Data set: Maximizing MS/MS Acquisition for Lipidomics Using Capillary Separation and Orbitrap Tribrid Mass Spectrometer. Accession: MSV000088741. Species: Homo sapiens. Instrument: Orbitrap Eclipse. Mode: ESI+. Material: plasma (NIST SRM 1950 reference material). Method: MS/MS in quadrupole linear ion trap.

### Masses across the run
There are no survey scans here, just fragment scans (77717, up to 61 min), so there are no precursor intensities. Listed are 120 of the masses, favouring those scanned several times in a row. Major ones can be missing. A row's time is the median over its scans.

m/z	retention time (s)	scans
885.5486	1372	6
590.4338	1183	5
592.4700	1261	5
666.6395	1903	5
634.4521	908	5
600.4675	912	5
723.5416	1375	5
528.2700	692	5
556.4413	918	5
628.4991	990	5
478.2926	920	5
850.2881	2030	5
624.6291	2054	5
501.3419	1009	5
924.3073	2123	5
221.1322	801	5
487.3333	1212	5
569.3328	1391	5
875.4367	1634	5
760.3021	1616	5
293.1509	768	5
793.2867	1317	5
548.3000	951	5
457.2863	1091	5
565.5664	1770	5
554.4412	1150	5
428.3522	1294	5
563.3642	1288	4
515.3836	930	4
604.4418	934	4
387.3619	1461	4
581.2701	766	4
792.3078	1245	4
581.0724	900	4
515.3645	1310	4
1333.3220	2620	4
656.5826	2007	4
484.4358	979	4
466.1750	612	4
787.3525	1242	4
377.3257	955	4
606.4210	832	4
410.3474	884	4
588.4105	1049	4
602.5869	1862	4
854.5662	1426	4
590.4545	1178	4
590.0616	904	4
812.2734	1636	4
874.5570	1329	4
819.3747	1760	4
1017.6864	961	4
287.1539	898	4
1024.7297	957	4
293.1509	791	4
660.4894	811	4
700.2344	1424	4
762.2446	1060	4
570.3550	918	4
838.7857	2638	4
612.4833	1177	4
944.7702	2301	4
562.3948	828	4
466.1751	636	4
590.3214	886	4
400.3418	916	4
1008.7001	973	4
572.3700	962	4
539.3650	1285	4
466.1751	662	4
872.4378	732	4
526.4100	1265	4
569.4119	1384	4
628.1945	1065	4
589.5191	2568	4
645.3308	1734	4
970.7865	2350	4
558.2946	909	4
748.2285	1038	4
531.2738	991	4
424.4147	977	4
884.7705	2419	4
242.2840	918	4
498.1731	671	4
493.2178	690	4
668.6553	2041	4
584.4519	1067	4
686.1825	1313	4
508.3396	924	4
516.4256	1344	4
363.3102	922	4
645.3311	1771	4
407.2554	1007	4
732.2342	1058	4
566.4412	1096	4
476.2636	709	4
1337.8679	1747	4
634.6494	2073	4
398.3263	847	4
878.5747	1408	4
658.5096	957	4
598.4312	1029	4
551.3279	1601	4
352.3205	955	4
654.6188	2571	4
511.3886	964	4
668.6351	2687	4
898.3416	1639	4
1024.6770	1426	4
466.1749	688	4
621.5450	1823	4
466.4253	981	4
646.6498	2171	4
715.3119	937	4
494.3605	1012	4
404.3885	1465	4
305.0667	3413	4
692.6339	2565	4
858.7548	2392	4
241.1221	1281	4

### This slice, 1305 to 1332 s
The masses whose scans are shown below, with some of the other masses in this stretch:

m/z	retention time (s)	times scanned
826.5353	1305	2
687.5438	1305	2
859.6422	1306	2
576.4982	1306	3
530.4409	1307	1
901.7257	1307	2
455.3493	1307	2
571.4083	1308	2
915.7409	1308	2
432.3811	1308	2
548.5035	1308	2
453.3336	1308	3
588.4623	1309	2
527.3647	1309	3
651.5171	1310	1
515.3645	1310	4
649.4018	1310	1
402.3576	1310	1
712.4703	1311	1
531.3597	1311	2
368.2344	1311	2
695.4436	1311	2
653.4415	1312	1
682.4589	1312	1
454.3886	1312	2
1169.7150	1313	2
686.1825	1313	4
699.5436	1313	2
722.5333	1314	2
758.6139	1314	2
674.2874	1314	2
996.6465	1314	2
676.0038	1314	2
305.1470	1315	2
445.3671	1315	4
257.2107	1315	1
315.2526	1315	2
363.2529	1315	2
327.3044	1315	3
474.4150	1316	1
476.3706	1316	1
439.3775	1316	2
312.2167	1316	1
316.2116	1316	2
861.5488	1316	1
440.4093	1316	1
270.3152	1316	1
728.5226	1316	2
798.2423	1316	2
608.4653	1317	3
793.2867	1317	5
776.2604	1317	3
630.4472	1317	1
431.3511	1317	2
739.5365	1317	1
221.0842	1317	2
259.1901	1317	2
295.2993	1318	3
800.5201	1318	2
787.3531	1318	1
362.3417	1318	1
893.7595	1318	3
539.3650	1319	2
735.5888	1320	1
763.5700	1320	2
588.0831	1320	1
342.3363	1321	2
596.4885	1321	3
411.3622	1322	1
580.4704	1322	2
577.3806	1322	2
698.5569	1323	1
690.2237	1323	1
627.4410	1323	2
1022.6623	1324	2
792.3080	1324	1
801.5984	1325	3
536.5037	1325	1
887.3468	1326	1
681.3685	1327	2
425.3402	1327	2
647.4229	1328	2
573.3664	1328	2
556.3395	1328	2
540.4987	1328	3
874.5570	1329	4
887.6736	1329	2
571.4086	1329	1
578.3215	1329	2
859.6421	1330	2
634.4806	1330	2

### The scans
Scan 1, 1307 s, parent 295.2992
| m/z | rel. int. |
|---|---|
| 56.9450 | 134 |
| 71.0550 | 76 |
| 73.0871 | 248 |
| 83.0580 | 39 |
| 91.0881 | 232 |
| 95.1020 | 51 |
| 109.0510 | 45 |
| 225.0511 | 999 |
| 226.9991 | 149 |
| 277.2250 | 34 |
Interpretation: Best ion formula, uncertain: C20H39O+. This scan alone may not settle the call. Some main peaks are unassigned, so the spectrum may be mixed.

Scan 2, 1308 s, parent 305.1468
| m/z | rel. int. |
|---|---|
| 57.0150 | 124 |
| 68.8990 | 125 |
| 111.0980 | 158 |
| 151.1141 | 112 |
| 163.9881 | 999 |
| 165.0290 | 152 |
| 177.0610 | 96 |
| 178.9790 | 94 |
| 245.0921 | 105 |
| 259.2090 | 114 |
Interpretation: Best ion formula, uncertain: C14H22N2NaO4+. Another ion of the same compound would help confirm this. Some main peaks are unassigned, so the spectrum may be mixed.

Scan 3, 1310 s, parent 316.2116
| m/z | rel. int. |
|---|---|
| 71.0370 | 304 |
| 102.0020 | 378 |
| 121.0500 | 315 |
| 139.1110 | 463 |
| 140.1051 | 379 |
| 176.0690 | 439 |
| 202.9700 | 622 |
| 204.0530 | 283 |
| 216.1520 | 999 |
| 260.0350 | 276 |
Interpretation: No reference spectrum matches. No formula scored well.

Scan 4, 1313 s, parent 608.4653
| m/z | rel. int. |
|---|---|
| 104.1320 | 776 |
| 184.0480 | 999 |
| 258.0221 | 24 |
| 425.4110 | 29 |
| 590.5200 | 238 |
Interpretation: Best ion formula, uncertain: C32H67NO7P+. This scan alone may not settle the call.

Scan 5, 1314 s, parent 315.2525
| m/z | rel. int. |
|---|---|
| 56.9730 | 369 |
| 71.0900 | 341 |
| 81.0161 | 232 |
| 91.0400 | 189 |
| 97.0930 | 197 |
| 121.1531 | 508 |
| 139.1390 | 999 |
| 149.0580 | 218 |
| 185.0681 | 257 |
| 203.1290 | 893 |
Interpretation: The ion is C18H35O4+. This scan alone may not settle the call. Some main peaks are unassigned, so the spectrum may be mixed.

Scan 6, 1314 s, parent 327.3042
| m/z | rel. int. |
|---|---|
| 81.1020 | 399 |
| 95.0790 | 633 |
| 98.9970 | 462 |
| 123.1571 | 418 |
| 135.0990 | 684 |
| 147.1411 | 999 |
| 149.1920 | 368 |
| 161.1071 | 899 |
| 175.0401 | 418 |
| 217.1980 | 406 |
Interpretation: Best ion formula, uncertain: C24H39+. This scan alone may not settle the call. Some main peaks are unassigned, so the spectrum may be mixed.

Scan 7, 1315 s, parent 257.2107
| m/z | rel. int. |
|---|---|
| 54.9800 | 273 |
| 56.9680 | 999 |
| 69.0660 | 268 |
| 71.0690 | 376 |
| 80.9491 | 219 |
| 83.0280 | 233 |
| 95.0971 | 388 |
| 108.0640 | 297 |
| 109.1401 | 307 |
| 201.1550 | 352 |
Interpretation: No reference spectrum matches. No formula scored well.

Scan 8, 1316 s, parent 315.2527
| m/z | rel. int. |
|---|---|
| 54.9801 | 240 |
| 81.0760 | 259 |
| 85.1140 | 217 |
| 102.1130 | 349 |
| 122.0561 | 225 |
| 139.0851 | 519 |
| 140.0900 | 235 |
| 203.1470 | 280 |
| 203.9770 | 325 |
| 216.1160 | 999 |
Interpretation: The ion is C18H35O4+. This scan alone may not settle the call. Some main peaks are unassigned, so the spectrum may be mixed.

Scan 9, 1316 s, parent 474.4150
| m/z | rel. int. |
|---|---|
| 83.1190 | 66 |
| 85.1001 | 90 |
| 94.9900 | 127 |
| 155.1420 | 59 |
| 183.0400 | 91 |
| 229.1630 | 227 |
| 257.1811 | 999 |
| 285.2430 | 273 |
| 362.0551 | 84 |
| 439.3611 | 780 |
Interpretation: Peaks explained: 155.1420 C10H19O+, 85.1001 C6H13+. Best ion formula, uncertain: C27H56NO5+. Some main peaks are unassigned, so the spectrum may be mixed.

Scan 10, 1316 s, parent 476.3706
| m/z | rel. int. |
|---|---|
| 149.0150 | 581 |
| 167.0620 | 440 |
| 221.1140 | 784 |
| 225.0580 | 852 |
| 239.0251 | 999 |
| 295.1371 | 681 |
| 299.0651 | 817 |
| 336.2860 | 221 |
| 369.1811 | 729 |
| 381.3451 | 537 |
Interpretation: Best ion formula, uncertain: C27H51NNaO4+. Another ion of the same compound would help confirm this. Some main peaks are unassigned, so the spectrum may be mixed.

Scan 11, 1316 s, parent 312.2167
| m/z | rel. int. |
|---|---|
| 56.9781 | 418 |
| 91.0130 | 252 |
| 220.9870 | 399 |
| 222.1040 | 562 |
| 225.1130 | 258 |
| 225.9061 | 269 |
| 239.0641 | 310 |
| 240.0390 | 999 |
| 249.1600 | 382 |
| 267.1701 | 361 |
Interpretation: Best ion formula, uncertain: C17H30NO4+. Some main peaks are unassigned, so the spectrum may be mixed.

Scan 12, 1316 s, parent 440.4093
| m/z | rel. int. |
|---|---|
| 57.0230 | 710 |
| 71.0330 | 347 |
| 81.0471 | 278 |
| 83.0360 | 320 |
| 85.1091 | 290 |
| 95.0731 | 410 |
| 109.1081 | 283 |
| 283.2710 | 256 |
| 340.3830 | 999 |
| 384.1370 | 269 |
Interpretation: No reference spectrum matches. No formula scored well.

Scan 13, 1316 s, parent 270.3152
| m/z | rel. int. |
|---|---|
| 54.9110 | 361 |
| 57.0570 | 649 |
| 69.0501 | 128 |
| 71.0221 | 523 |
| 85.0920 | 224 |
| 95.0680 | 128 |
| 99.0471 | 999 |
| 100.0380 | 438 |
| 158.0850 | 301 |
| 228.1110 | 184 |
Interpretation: Best ion formula, uncertain: C18H40N+. Some main peaks are unassigned, so the spectrum may be mixed.

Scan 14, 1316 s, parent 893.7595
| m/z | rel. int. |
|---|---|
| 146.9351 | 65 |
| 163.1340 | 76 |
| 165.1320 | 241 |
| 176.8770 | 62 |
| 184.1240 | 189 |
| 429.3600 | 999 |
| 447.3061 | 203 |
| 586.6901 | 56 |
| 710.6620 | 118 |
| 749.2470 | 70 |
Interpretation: Best ion formula, uncertain: C58H101O6+. This scan alone may not settle the call.

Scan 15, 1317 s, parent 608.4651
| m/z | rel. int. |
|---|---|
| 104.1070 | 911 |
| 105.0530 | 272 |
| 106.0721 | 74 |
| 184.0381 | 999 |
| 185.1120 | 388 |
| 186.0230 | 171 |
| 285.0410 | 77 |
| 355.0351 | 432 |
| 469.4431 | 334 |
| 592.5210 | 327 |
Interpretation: Best ion formula, uncertain: C32H67NO7P+.

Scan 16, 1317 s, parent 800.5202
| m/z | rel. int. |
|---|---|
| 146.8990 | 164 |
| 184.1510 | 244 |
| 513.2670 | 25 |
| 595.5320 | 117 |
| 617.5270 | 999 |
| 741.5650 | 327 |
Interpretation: Likely formula C44H76NO8P ([M+Na]+, ion C44H76NNaO8P+). Class: Glycerophospholipids. This scan alone may not settle the call.

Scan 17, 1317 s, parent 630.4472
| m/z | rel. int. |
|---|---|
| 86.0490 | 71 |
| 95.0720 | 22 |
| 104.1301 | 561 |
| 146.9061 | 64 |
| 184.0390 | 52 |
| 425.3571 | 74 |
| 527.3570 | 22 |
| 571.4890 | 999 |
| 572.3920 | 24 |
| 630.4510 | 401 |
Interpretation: Best ion formula, uncertain: C32H66NNaO7P+. Another ion of the same compound would help confirm this. Some main peaks are unassigned, so the spectrum may be mixed.

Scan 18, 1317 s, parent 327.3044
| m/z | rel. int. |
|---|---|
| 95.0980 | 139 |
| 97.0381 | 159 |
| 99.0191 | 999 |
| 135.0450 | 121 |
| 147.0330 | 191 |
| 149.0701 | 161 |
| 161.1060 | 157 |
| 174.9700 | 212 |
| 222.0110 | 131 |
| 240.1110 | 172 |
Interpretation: Best ion formula, uncertain: C24H39+. This scan alone may not settle the call. Some main peaks are unassigned, so the spectrum may be mixed.

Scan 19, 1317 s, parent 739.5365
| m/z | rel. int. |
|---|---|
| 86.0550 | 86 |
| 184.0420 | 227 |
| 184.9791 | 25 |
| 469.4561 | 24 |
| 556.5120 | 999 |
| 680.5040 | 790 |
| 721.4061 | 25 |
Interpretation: Best ion formula, uncertain: C39H77N2NaO7P+. Another ion of the same compound would help confirm this.

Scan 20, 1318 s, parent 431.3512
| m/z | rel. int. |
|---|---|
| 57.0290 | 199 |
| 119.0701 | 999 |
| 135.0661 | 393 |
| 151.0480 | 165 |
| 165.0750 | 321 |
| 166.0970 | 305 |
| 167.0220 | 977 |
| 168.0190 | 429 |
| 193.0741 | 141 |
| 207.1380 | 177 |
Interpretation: Best ion formula, uncertain: C28H47O3+. This scan alone may not settle the call. Some main peaks are unassigned, so the spectrum may be mixed.

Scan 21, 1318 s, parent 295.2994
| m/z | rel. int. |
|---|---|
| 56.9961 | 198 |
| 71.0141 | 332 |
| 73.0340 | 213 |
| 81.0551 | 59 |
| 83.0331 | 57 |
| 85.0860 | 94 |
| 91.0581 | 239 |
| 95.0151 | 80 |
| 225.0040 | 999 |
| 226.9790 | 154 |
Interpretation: Best ion formula, uncertain: C20H39O+. This scan alone may not settle the call. Some main peaks are unassigned, so the spectrum may be mixed.

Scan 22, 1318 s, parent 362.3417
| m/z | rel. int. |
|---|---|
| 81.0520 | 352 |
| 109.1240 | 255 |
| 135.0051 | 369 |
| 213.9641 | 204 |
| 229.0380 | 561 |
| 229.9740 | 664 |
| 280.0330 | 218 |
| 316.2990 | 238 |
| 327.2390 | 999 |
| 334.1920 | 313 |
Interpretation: Best ion formula, uncertain: C24H44NO+.

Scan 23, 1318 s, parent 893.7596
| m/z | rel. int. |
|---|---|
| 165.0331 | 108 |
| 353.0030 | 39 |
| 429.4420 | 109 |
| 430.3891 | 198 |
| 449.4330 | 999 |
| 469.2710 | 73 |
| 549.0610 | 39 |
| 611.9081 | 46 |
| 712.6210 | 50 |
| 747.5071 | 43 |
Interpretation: Best ion formula, uncertain: C58H101O6+.

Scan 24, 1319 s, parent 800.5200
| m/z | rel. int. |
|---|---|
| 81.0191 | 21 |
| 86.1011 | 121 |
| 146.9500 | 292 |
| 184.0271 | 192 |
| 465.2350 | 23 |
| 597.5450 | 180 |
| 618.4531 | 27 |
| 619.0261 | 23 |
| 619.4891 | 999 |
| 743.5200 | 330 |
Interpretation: The ion is C44H76NNaO8P+. This scan alone may not settle the call.

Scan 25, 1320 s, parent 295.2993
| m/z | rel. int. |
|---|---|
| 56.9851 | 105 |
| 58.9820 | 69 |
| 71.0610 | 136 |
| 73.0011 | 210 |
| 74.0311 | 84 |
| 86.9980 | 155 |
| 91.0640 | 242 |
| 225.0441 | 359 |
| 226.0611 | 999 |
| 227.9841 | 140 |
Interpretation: Best ion formula, uncertain: C20H39O+. This scan alone may not settle the call. Some main peaks are unassigned, so the spectrum may be mixed.

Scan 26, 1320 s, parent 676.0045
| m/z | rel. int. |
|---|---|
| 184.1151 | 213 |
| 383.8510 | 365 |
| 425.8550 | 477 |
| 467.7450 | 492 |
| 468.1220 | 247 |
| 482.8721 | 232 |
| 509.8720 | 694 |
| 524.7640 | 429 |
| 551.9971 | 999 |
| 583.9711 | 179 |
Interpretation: Likely inorganic or metal-containing ion.

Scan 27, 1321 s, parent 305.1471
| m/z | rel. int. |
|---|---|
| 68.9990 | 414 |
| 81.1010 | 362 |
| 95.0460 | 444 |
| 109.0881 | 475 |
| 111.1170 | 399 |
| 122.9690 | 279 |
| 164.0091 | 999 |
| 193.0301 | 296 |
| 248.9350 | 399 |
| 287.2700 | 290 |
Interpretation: Best ion formula, uncertain: C14H22N2NaO4+. Another ion of the same compound would help confirm this.

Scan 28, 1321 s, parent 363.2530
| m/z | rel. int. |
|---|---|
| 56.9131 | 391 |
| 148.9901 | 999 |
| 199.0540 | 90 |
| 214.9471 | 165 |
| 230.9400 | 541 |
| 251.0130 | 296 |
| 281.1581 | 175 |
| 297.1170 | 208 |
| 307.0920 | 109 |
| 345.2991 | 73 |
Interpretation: Best ion formula, uncertain: C22H35O4+. This scan alone may not settle the call. Some main peaks are unassigned, so the spectrum may be mixed.

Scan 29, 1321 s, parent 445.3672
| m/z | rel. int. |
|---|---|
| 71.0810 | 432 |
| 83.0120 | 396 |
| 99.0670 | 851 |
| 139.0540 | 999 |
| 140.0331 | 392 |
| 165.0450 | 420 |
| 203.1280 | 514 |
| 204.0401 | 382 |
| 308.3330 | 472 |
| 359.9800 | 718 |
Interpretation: Peaks explained: 139.0540 C11H7+, 83.0120 C4H3O2+. Best ion formula, uncertain: C29H49O3+. Some main peaks are unassigned, so the spectrum may be mixed.

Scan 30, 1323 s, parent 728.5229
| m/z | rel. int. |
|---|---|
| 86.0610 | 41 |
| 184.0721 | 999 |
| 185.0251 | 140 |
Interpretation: [M+H]+ of PC 32:3, C40H74NO8P (rule-based lipid annotation).

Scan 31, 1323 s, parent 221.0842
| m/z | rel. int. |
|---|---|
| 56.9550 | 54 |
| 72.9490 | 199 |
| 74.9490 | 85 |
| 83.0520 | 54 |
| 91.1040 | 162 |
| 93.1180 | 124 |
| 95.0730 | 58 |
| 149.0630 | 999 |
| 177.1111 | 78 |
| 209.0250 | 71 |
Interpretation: Assigned product ions: 177.1111 C8H17O4+, 149.0630 C6H13O2S+. Best ion formula, uncertain: C9H17O4S+.

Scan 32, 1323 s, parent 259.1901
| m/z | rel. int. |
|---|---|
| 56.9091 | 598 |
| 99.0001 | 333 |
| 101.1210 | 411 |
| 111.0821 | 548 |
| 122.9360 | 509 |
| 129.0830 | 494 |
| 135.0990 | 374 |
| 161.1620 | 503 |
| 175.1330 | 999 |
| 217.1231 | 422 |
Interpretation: Best ion formula, uncertain: C14H27O4+. Some main peaks are unassigned, so the spectrum may be mixed.

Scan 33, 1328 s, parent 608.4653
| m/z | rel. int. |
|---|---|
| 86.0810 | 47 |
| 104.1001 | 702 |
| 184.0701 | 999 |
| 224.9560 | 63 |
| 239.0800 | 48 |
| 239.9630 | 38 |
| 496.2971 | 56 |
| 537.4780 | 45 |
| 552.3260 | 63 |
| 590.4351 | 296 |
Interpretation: The ion is C32H67NO7P+. This scan alone may not settle the call.

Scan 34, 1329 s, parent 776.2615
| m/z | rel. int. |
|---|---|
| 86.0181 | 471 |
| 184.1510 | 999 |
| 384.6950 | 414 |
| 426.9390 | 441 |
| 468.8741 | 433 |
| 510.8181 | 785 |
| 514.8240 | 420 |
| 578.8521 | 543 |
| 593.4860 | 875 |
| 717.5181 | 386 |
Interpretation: Best ion formula, uncertain: C33H46NO20+. Some main peaks are unassigned, so the spectrum may be mixed.

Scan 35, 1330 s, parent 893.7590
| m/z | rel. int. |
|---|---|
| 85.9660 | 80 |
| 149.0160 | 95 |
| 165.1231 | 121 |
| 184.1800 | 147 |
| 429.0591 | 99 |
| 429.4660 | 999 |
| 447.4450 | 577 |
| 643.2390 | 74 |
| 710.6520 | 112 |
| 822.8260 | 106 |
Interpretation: Best ion formula, uncertain: C58H101O6+. This scan alone may not settle the call. Some main peaks are unassigned, so the spectrum may be mixed.

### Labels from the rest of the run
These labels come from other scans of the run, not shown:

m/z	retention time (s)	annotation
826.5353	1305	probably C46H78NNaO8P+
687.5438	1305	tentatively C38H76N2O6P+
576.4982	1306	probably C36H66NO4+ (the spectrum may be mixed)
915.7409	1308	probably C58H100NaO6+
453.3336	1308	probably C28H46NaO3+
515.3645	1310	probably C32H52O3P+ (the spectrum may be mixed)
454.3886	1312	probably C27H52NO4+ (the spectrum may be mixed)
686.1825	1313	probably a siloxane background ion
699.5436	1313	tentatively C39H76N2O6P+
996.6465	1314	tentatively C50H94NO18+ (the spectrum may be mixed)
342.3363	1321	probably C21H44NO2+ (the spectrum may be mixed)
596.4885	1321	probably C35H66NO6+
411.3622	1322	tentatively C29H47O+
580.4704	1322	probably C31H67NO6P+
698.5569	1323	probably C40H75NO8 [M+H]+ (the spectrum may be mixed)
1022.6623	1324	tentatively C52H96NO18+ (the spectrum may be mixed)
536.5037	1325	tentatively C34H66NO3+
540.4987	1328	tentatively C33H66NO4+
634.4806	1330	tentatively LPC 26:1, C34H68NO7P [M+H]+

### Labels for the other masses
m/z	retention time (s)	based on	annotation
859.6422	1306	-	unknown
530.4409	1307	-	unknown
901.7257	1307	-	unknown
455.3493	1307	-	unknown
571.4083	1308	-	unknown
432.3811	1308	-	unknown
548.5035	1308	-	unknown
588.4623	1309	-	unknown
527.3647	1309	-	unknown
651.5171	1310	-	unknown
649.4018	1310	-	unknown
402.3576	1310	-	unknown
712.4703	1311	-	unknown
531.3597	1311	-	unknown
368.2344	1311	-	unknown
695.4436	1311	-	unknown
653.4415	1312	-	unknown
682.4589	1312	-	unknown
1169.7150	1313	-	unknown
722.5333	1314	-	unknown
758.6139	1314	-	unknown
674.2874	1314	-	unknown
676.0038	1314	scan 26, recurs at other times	probably an inorganic or metal-containing ion (perhaps background, or a peak's tail)
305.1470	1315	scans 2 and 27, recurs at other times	tentatively C14H22N2NaO4+ (the spectrum may be mixed) (perhaps background, or a peak's tail)
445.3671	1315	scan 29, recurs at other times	tentatively C29H49O3+ (the spectrum may be mixed) (perhaps background, or a peak's tail)
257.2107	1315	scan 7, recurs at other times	unknown (perhaps background, or a peak's tail)
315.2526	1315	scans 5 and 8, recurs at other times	probably C18H35O4+ (the spectrum may be mixed) (perhaps background, or a peak's tail)
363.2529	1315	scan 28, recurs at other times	tentatively C22H35O4+ (the spectrum may be mixed) (perhaps background, or a peak's tail)
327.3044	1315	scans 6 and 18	tentatively C24H39+ (the spectrum may be mixed)
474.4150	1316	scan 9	tentatively C27H56NO5+ (the spectrum may be mixed)
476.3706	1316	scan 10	tentatively C27H51NNaO4+ (the spectrum may be mixed)
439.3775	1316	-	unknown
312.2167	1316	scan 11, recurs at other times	tentatively C17H30NO4+ (the spectrum may be mixed) (perhaps background, or a peak's tail)
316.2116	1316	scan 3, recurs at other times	unknown (perhaps background, or a peak's tail)
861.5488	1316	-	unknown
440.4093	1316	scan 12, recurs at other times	unknown (perhaps background, or a peak's tail)
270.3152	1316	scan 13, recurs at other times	tentatively C18H40N+ (the spectrum may be mixed) (perhaps background, or a peak's tail)
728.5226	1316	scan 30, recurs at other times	PC 32:3, C40H74NO8P [M+H]+ (perhaps background, or a peak's tail)
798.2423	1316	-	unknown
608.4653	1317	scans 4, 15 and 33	tentatively C32H67NO7P+
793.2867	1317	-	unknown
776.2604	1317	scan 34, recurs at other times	tentatively C33H46NO20+ (the spectrum may be mixed) (perhaps background, or a peak's tail)
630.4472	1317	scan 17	tentatively C32H66NNaO7P+ (the spectrum may be mixed)
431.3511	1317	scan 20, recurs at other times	tentatively C28H47O3+ (the spectrum may be mixed) (perhaps background, or a peak's tail)
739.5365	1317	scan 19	tentatively C39H77N2NaO7P+
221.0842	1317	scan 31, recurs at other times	tentatively C9H17O4S+ (perhaps background, or a peak's tail)
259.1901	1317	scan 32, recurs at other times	tentatively C14H27O4+ (the spectrum may be mixed) (perhaps background, or a peak's tail)
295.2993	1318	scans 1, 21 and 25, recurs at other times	tentatively C20H39O+ (the spectrum may be mixed) (perhaps background, or a peak's tail)
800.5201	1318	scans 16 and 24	probably C44H76NO8P [M+Na]+
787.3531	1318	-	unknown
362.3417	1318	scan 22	tentatively C24H44NO+
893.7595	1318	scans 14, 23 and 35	tentatively C58H101O6+
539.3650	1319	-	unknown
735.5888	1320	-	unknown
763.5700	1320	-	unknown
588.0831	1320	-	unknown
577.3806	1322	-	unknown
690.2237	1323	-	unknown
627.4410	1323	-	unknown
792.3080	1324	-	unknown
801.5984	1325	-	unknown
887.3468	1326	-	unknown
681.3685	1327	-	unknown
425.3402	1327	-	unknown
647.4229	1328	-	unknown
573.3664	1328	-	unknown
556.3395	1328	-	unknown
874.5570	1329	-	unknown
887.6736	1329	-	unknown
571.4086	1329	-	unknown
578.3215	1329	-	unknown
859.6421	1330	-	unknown